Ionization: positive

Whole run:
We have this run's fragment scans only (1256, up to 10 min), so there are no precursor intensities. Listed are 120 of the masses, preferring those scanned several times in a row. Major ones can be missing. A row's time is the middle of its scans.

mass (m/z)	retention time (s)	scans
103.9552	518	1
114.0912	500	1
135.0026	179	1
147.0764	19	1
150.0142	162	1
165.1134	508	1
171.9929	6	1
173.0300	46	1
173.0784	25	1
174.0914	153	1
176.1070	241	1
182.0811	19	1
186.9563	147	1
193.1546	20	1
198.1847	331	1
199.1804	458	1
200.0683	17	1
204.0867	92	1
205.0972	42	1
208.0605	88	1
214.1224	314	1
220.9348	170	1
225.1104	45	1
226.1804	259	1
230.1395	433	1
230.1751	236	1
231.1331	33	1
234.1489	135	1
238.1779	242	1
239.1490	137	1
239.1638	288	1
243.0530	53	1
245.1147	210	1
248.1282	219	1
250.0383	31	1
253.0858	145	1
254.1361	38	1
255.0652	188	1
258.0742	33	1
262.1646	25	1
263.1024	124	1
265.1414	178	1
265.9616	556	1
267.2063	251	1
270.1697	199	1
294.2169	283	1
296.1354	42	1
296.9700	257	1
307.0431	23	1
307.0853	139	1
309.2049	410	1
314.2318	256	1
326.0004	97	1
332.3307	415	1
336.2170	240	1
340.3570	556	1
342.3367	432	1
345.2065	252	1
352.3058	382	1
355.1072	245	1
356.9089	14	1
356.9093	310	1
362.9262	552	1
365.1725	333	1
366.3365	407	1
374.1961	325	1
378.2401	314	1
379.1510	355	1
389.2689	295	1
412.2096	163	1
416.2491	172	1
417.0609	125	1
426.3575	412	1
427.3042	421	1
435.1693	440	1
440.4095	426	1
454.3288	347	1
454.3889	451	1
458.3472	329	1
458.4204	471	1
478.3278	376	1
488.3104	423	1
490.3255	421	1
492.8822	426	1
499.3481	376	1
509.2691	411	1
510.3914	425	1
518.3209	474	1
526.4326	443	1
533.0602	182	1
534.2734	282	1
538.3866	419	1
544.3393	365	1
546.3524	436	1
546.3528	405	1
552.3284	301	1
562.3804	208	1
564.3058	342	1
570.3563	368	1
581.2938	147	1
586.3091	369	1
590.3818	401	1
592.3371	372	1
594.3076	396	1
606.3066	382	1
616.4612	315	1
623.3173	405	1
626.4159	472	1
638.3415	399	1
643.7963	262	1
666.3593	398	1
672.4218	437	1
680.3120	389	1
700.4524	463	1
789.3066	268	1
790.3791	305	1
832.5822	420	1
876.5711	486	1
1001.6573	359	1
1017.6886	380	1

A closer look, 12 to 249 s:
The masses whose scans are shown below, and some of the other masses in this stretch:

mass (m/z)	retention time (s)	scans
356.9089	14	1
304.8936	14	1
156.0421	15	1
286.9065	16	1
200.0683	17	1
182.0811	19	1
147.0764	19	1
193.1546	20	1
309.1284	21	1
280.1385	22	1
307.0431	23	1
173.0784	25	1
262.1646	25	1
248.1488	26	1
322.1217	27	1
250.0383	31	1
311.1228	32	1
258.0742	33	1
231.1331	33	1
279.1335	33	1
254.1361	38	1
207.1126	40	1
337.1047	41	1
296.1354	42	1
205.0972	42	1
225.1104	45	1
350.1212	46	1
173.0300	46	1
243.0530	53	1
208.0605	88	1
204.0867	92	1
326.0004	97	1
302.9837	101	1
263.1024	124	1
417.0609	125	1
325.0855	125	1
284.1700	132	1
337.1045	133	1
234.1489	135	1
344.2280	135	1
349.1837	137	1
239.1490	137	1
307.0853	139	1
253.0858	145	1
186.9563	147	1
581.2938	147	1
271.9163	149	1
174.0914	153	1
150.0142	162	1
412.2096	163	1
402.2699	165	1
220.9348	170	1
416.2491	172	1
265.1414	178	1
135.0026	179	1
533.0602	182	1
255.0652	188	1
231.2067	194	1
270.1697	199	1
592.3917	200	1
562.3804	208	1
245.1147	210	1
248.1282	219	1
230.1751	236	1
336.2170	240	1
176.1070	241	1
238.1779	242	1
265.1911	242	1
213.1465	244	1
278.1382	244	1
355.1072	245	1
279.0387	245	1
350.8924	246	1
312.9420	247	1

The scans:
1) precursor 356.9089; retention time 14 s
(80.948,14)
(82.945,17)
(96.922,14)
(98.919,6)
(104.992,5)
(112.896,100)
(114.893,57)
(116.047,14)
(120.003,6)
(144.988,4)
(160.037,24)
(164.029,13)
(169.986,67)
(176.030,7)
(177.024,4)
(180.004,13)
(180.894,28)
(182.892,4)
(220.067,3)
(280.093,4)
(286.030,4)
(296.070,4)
Reads as inorganic or metal-containing ion.

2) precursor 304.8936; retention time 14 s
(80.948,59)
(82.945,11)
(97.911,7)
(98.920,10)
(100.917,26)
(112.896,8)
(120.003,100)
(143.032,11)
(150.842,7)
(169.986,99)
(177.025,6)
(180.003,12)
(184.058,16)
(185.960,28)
Reads as inorganic or metal-containing ion.

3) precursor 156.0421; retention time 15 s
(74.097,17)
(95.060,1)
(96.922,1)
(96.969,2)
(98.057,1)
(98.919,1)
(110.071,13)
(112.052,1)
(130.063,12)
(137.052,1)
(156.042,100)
Reads as inorganic or metal-containing ion. A better scan would help confirm this.

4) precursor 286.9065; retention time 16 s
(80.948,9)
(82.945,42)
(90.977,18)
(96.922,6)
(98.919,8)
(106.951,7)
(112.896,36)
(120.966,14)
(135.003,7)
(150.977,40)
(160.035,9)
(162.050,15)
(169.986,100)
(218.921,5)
Reads as inorganic or metal-containing ion.

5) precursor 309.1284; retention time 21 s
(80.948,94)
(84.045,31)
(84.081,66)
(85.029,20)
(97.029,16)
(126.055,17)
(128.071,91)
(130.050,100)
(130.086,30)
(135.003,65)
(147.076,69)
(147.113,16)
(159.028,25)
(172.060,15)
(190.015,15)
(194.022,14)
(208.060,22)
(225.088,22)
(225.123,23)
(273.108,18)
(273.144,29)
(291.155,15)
Best ion formula, uncertain: C11H21N2O8+.
Peak formulas, by exact mass: 84.045 C4H6NO+; 84.081 C5H10N+; 85.029 C4H5O2+; 97.029 C5H5O2+; 126.055 C6H8NO2+; 128.071 C6H10NO2+; 130.050 C5H8NO3+; 130.086 C6H12NO2+; 135.003 C2H3N2O5+; 147.076 C5H11N2O3+; 147.113 C6H15N2O2+; 172.060 C7H10NO4+; 208.060 C10H10NO4+; 225.088 C10H13N2O4+; 273.108 C11H17N2O6+ (2 H2O lost)

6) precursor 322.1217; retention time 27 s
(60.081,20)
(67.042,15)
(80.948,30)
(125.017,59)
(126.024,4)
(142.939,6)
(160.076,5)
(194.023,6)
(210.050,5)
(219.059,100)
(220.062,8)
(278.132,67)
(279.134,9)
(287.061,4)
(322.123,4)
Neutral losses: CO2 to 278.132. Candidate ion formulas, none certain: C15H20N3O3S+ 0.80. If right, neutral C15H19N3O3S, [M+H]+. If C15H20N3O3S+: fragment formulas: 278.132 C14H20N3OS+, 219.059 C11H11N2OS+, 160.076 C10H10NO+, 125.017 C5H5N2S+, 60.081 C3H10N+.

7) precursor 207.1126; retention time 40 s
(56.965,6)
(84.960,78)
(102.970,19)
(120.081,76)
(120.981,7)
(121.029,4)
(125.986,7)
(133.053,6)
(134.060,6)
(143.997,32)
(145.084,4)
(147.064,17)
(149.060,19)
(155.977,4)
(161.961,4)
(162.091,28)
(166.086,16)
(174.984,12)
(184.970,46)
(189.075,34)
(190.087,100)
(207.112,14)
[M+CH3CN+H]+ of C9H11NO2; best candidate, uncertain: Phenylalanine, NC(Cc1ccccc1)C(=O)O. Another ion of the same compound would help confirm this.
Peak formulas, by exact mass: 120.081 C8H10N+ (C3H5NO2 lost); 121.029 C7H5O2+ (C4H10N2 lost); 134.060 C8H8NO+ (C3H7NO lost); 149.060 C9H9O2+ (C2H6N2 lost); 162.091 C10H12NO+ (CH3NO lost); 166.086 C9H12NO2+ (C2H3N lost); 190.087 C11H12NO2+ (NH3 lost); 207.112 C11H15N2O2+ (precursor)

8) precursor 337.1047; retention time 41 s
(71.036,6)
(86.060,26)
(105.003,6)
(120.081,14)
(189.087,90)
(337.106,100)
Fragments with one fitting formula: 120.081 C8H10N+, 86.060 C4H8NO+. Often a marker: 120.081 (phenylalanine immonium); isomers are possible.

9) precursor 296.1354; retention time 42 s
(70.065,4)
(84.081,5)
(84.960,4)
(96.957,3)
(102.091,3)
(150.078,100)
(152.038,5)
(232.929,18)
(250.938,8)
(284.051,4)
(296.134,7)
Best ion formula, uncertain: C12H18N5O4+.
Chance of each structure for C12H17N5O4 [M+H]+: N(6),2'-O-dimethyladenosine, CNc1ncnc2c1ncn2C1OC(CO)C(O)C1OC: 0.11; something else: 0.89
Peak formulas, by exact mass: 70.065 C4H8N+; 84.081 C5H10N+; 150.078 C6H8N5+; 296.134 C12H18N5O4+ (precursor)

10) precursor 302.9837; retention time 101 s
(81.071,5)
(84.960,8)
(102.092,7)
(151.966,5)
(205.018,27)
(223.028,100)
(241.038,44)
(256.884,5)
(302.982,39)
Neutral losses: SO3 to 223.028. Fragments with one fitting formula: 102.092 C5H12NO+.

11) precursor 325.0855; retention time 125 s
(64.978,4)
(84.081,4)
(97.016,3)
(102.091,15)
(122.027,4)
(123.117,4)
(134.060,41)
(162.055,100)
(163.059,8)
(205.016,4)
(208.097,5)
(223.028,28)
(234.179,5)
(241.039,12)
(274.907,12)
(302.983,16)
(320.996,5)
Likely formula C14H16N2O5S ([M+H]+, ion C14H17N2O5S+).
Peak formulas, by exact mass: 84.081 C5H10N+; 102.091 C5H12NO+; 134.060 C8H8NO+; 162.055 C9H8NO2+; 208.097 C11H14NO3+

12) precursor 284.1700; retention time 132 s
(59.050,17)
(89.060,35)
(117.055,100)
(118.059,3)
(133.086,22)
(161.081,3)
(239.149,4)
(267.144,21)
[M+NH4]+ of C11H22O7; best candidate, uncertain: COC(=O)COCCOCCOCCOCCO. Likely class: Carboxylic acids and derivatives.
Chance of each structure for C11H22O7 [M+NH4]+: COC(=O)COCCOCCOCCOCCO: 0.68; something else: 0.32
Peak formulas, by exact mass: 59.050 C3H7O+; 89.060 C4H9O2+; 117.055 C5H9O3+; 133.086 C6H13O3+; 267.144 C11H23O7+ (NH3 lost)

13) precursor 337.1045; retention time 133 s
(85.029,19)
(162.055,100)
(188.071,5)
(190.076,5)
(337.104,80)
The ion is C18H18NaO5+. Another ion of the same compound would help confirm this. Much of the strong signal is not assigned to this ion.

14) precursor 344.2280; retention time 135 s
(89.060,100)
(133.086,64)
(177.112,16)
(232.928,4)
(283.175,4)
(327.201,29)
C14H30O8, seen as [M+NH4]+; assigned to heptaethylene glycol, OCCOCCOCCOCCOCCOCCOCCO. Likely class: Organooxygen compounds.
Chance of each structure for C14H30O8 [M+NH4]+: heptaethylene glycol, OCCOCCOCCOCCOCCOCCOCCO: 0.96; something else: 0.04
Peak formulas, by exact mass: 89.060 C4H9O2+ (piece *CCOCCO); 133.086 C6H13O3+ (piece *CCOCCOCCO); 177.112 C8H17O4+ (piece *CCOCCOCCOCCO); 327.201 C14H31O8+ (NH3 lost)

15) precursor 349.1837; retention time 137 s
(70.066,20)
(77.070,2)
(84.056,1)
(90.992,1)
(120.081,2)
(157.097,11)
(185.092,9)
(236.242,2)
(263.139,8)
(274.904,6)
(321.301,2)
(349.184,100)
Appears at about the same time as scan 14, and the two masses fit one molecule, C14H30O8, as [M+NH4]+ there and [M+Na]+ here. Going by this scan only: Fragments with one fitting formula: 157.097 C7H13N2O2+, 120.081 C8H10N+, 77.070 C2H9N2O+, 70.066 C4H8N+. Often a marker: 70.066 (proline immonium); isomers are possible.

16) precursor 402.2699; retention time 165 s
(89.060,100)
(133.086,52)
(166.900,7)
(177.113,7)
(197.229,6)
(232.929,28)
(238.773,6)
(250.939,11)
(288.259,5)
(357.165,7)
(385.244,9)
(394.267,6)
[M+NH4]+ of C17H36O9, probably COCCOCCOCCOCCOCCOCCOCCOCCO. Likely class: Organooxygen compounds. A better scan would help confirm this.
Chance of each structure for C17H36O9 [M+NH4]+: COCCOCCOCCOCCOCCOCCOCCOCCO: 0.72; something else: 0.28
Peak formulas, by exact mass: 89.060 C4H9O2+; 133.086 C6H13O3+; 177.113 C8H17O4+; 385.244 C17H37O9+ (NH3 lost)

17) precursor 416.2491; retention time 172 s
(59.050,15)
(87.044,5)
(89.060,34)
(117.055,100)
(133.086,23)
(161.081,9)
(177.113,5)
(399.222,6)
[M+NH4]+ of C17H34O10, probably COC(=O)COCCOCCOCCOCCOCCOCCOCCO. Likely class: Carboxylic acids and derivatives.
Chance of each structure for C17H34O10 [M+NH4]+: COC(=O)COCCOCCOCCOCCOCCOCCOCCO: 0.70; O=C(O)CCOCCOCCOCCOCCOCCOCCOCCO: 0.04; something else: 0.26
Peak formulas, by exact mass: 59.050 C3H7O+; 87.044 C4H7O2+; 89.060 C4H9O2+ (piece *CCOCCO); 117.055 C5H9O3+; 133.086 C6H13O3+ (piece *CCOCCOCCO); 161.081 C7H13O4+; 177.113 C8H17O4+ (piece *CCOCCOCCOCCO); 399.222 C17H35O10+ (NH3 lost)

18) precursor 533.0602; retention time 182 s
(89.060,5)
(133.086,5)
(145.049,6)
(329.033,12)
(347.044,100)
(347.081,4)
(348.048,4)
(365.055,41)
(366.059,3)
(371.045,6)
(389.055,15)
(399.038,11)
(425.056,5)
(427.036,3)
Fragments with one fitting formula: 133.086 C6H13O3+, 89.060 C4H9O2+.

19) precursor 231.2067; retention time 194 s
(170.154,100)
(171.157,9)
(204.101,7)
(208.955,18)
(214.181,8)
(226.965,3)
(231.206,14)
Best ion formula, uncertain: C12H27N2O2+. This spectrum alone may not be enough to confirm it.
Chance of each structure for C12H26N2O2 [M+H]+: N-[2-(2-hydroxyethylamino)ethyl]octanamide, CCCCCCCC(=O)NCCNCCO: 0.11; something else: 0.89
Peak formulas, by exact mass: 170.154 C10H20NO+ (C2H7NO lost); 214.181 C12H24NO2+ (NH3 lost); 231.206 C12H27N2O2+ (precursor)

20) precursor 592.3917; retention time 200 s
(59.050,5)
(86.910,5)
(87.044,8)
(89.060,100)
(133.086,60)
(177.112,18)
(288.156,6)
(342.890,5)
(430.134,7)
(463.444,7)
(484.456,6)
Likely formula C26H54O13 ([M+NH4]+, ion C26H58NO13+). Likely class: Organooxygen compounds.
Chance of each structure for C26H54O13 [M+NH4]+: CCOCCOCCOCCOCCOCCOCCOCCOCCOCCOCCOCCOCCO: 0.16; OCCOCCOCCOCCOCCOCCCCOCCOCCOCCOCCOCCOCCO: 0.09; something else: 0.75
Peak formulas, by exact mass: 59.050 C3H7O+; 87.044 C4H7O2+; 89.060 C4H9O2+; 133.086 C6H13O3+; 177.112 C8H17O4+

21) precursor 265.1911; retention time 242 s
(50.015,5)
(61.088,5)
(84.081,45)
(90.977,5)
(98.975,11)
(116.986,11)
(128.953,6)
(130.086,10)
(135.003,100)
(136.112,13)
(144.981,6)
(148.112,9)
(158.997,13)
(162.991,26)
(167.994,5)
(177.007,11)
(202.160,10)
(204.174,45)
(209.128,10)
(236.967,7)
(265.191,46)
Neutral losses: C4H8 to 209.128. Fragments with one fitting formula: 148.112 C10H14N+, 136.112 C9H14N+, 130.086 C6H12NO2+, 84.081 C5H10N+. Often a marker: 84.081 (lysine or pipecolate immonium); isomers are possible.

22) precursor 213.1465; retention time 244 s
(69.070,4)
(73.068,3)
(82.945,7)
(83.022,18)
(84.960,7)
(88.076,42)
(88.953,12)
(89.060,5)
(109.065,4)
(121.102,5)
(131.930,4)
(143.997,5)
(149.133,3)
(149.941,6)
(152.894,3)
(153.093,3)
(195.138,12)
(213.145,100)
Best ion formula, uncertain: C10H22NaO3+. Another ion of the same compound would help confirm this.

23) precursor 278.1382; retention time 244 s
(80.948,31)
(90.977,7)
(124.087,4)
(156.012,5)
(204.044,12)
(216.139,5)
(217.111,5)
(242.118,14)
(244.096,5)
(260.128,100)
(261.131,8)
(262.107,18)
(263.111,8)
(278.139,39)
Best ion formula, uncertain: C15H20NO4+.
Peak formulas, by exact mass: 216.139 C14H18NO+ (CH2O3 lost); 242.118 C15H16NO2+ (2 H2O lost); 244.096 C14H14NO3+; 260.128 C15H18NO3+ (H2O lost); 262.107 C14H16NO4+ (CH4 lost); 278.139 C15H20NO4+ (precursor)

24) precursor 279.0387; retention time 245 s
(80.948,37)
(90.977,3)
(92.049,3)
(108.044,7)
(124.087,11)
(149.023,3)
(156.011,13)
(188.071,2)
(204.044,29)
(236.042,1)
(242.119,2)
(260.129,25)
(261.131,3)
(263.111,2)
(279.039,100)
Fragments with one fitting formula: 124.087 C6H10N3+, 108.044 C6H6NO+, 92.049 C6H6N+.

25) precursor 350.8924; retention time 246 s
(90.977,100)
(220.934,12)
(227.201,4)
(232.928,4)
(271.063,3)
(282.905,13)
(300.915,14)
Reads as inorganic or metal-containing ion.

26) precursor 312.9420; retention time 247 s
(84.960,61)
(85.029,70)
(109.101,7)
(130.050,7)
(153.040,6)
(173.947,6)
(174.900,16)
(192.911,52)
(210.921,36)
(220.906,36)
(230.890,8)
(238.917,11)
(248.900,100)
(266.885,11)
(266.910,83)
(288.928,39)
Reads as inorganic or metal-containing ion.

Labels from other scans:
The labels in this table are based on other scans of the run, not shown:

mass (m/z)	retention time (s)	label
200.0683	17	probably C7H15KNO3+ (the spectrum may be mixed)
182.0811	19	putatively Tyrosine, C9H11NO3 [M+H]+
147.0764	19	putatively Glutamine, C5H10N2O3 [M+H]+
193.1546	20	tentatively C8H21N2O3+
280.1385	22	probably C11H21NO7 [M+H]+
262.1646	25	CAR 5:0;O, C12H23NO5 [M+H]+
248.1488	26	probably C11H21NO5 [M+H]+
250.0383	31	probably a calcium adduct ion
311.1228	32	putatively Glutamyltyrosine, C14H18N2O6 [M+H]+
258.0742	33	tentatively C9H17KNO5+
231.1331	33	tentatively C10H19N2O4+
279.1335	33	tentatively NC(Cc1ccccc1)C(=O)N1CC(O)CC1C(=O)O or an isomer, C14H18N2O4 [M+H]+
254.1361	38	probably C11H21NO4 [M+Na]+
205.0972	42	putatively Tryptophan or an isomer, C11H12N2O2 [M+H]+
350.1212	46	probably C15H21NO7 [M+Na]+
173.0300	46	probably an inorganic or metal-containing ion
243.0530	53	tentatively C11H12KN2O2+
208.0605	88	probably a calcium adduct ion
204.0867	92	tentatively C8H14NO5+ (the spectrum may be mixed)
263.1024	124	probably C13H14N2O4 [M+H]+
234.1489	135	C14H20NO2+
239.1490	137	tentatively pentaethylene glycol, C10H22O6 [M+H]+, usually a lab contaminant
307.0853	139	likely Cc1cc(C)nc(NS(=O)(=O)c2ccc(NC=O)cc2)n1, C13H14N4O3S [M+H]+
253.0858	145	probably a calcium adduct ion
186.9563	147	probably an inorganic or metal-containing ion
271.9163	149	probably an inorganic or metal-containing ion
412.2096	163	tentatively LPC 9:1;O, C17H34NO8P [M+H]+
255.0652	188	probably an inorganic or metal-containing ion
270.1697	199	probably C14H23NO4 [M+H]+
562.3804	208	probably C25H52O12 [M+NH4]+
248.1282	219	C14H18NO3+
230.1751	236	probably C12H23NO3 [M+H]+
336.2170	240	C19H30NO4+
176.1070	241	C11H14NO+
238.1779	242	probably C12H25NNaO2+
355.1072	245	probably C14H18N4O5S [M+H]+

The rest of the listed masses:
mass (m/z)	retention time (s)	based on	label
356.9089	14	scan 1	probably an inorganic or metal-containing ion
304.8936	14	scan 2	probably an inorganic or metal-containing ion
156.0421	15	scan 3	probably an inorganic or metal-containing ion
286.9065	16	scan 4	probably an inorganic or metal-containing ion
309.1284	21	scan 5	tentatively C11H21N2O8+
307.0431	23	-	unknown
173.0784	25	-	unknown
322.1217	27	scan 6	unknown
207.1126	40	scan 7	tentatively Phenylalanine, C9H11NO2 [M+CH3CN+H]+
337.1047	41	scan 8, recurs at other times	unknown (perhaps background, or a peak's tail)
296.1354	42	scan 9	tentatively C12H18N5O4+
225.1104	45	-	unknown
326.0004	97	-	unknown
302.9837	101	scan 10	unknown
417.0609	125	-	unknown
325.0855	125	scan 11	probably C14H16N2O5S [M+H]+
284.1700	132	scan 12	tentatively COC(=O)COCCOCCOCCOCCO, C11H22O7 [M+NH4]+, usually a lab contaminant
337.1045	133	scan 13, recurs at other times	probably C18H18NaO5+ (the spectrum may be mixed) (perhaps background, or a peak's tail)
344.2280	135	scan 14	heptaethylene glycol, C14H30O8 [M+NH4]+, usually a lab contaminant
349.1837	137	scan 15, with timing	probably [M+Na]+ of the molecule that gives 344.2280 (heptaethylene glycol), usually a lab contaminant
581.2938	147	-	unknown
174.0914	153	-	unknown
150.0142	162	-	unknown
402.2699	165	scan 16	likely COCCOCCOCCOCCOCCOCCOCCOCCO, C17H36O9 [M+NH4]+, usually a lab contaminant
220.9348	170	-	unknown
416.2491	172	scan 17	likely COC(=O)COCCOCCOCCOCCOCCOCCOCCO, C17H34O10 [M+NH4]+, usually a lab contaminant
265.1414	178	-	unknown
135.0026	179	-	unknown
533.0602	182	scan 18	unknown
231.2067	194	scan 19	tentatively C12H27N2O2+
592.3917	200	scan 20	probably C26H54O13 [M+NH4]+
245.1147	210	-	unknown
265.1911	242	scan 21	unknown
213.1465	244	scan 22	tentatively C10H22NaO3+
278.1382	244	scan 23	tentatively C15H20NO4+
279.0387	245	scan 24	unknown
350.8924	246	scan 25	probably an inorganic or metal-containing ion
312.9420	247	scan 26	probably an inorganic or metal-containing ion

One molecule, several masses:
- At 135 s, 2 masses probably come from one molecule, heptaethylene glycol (C14H30O8), usually a lab contaminant: 344.2280 [M+NH4]+ and 349.1837 [M+Na]+.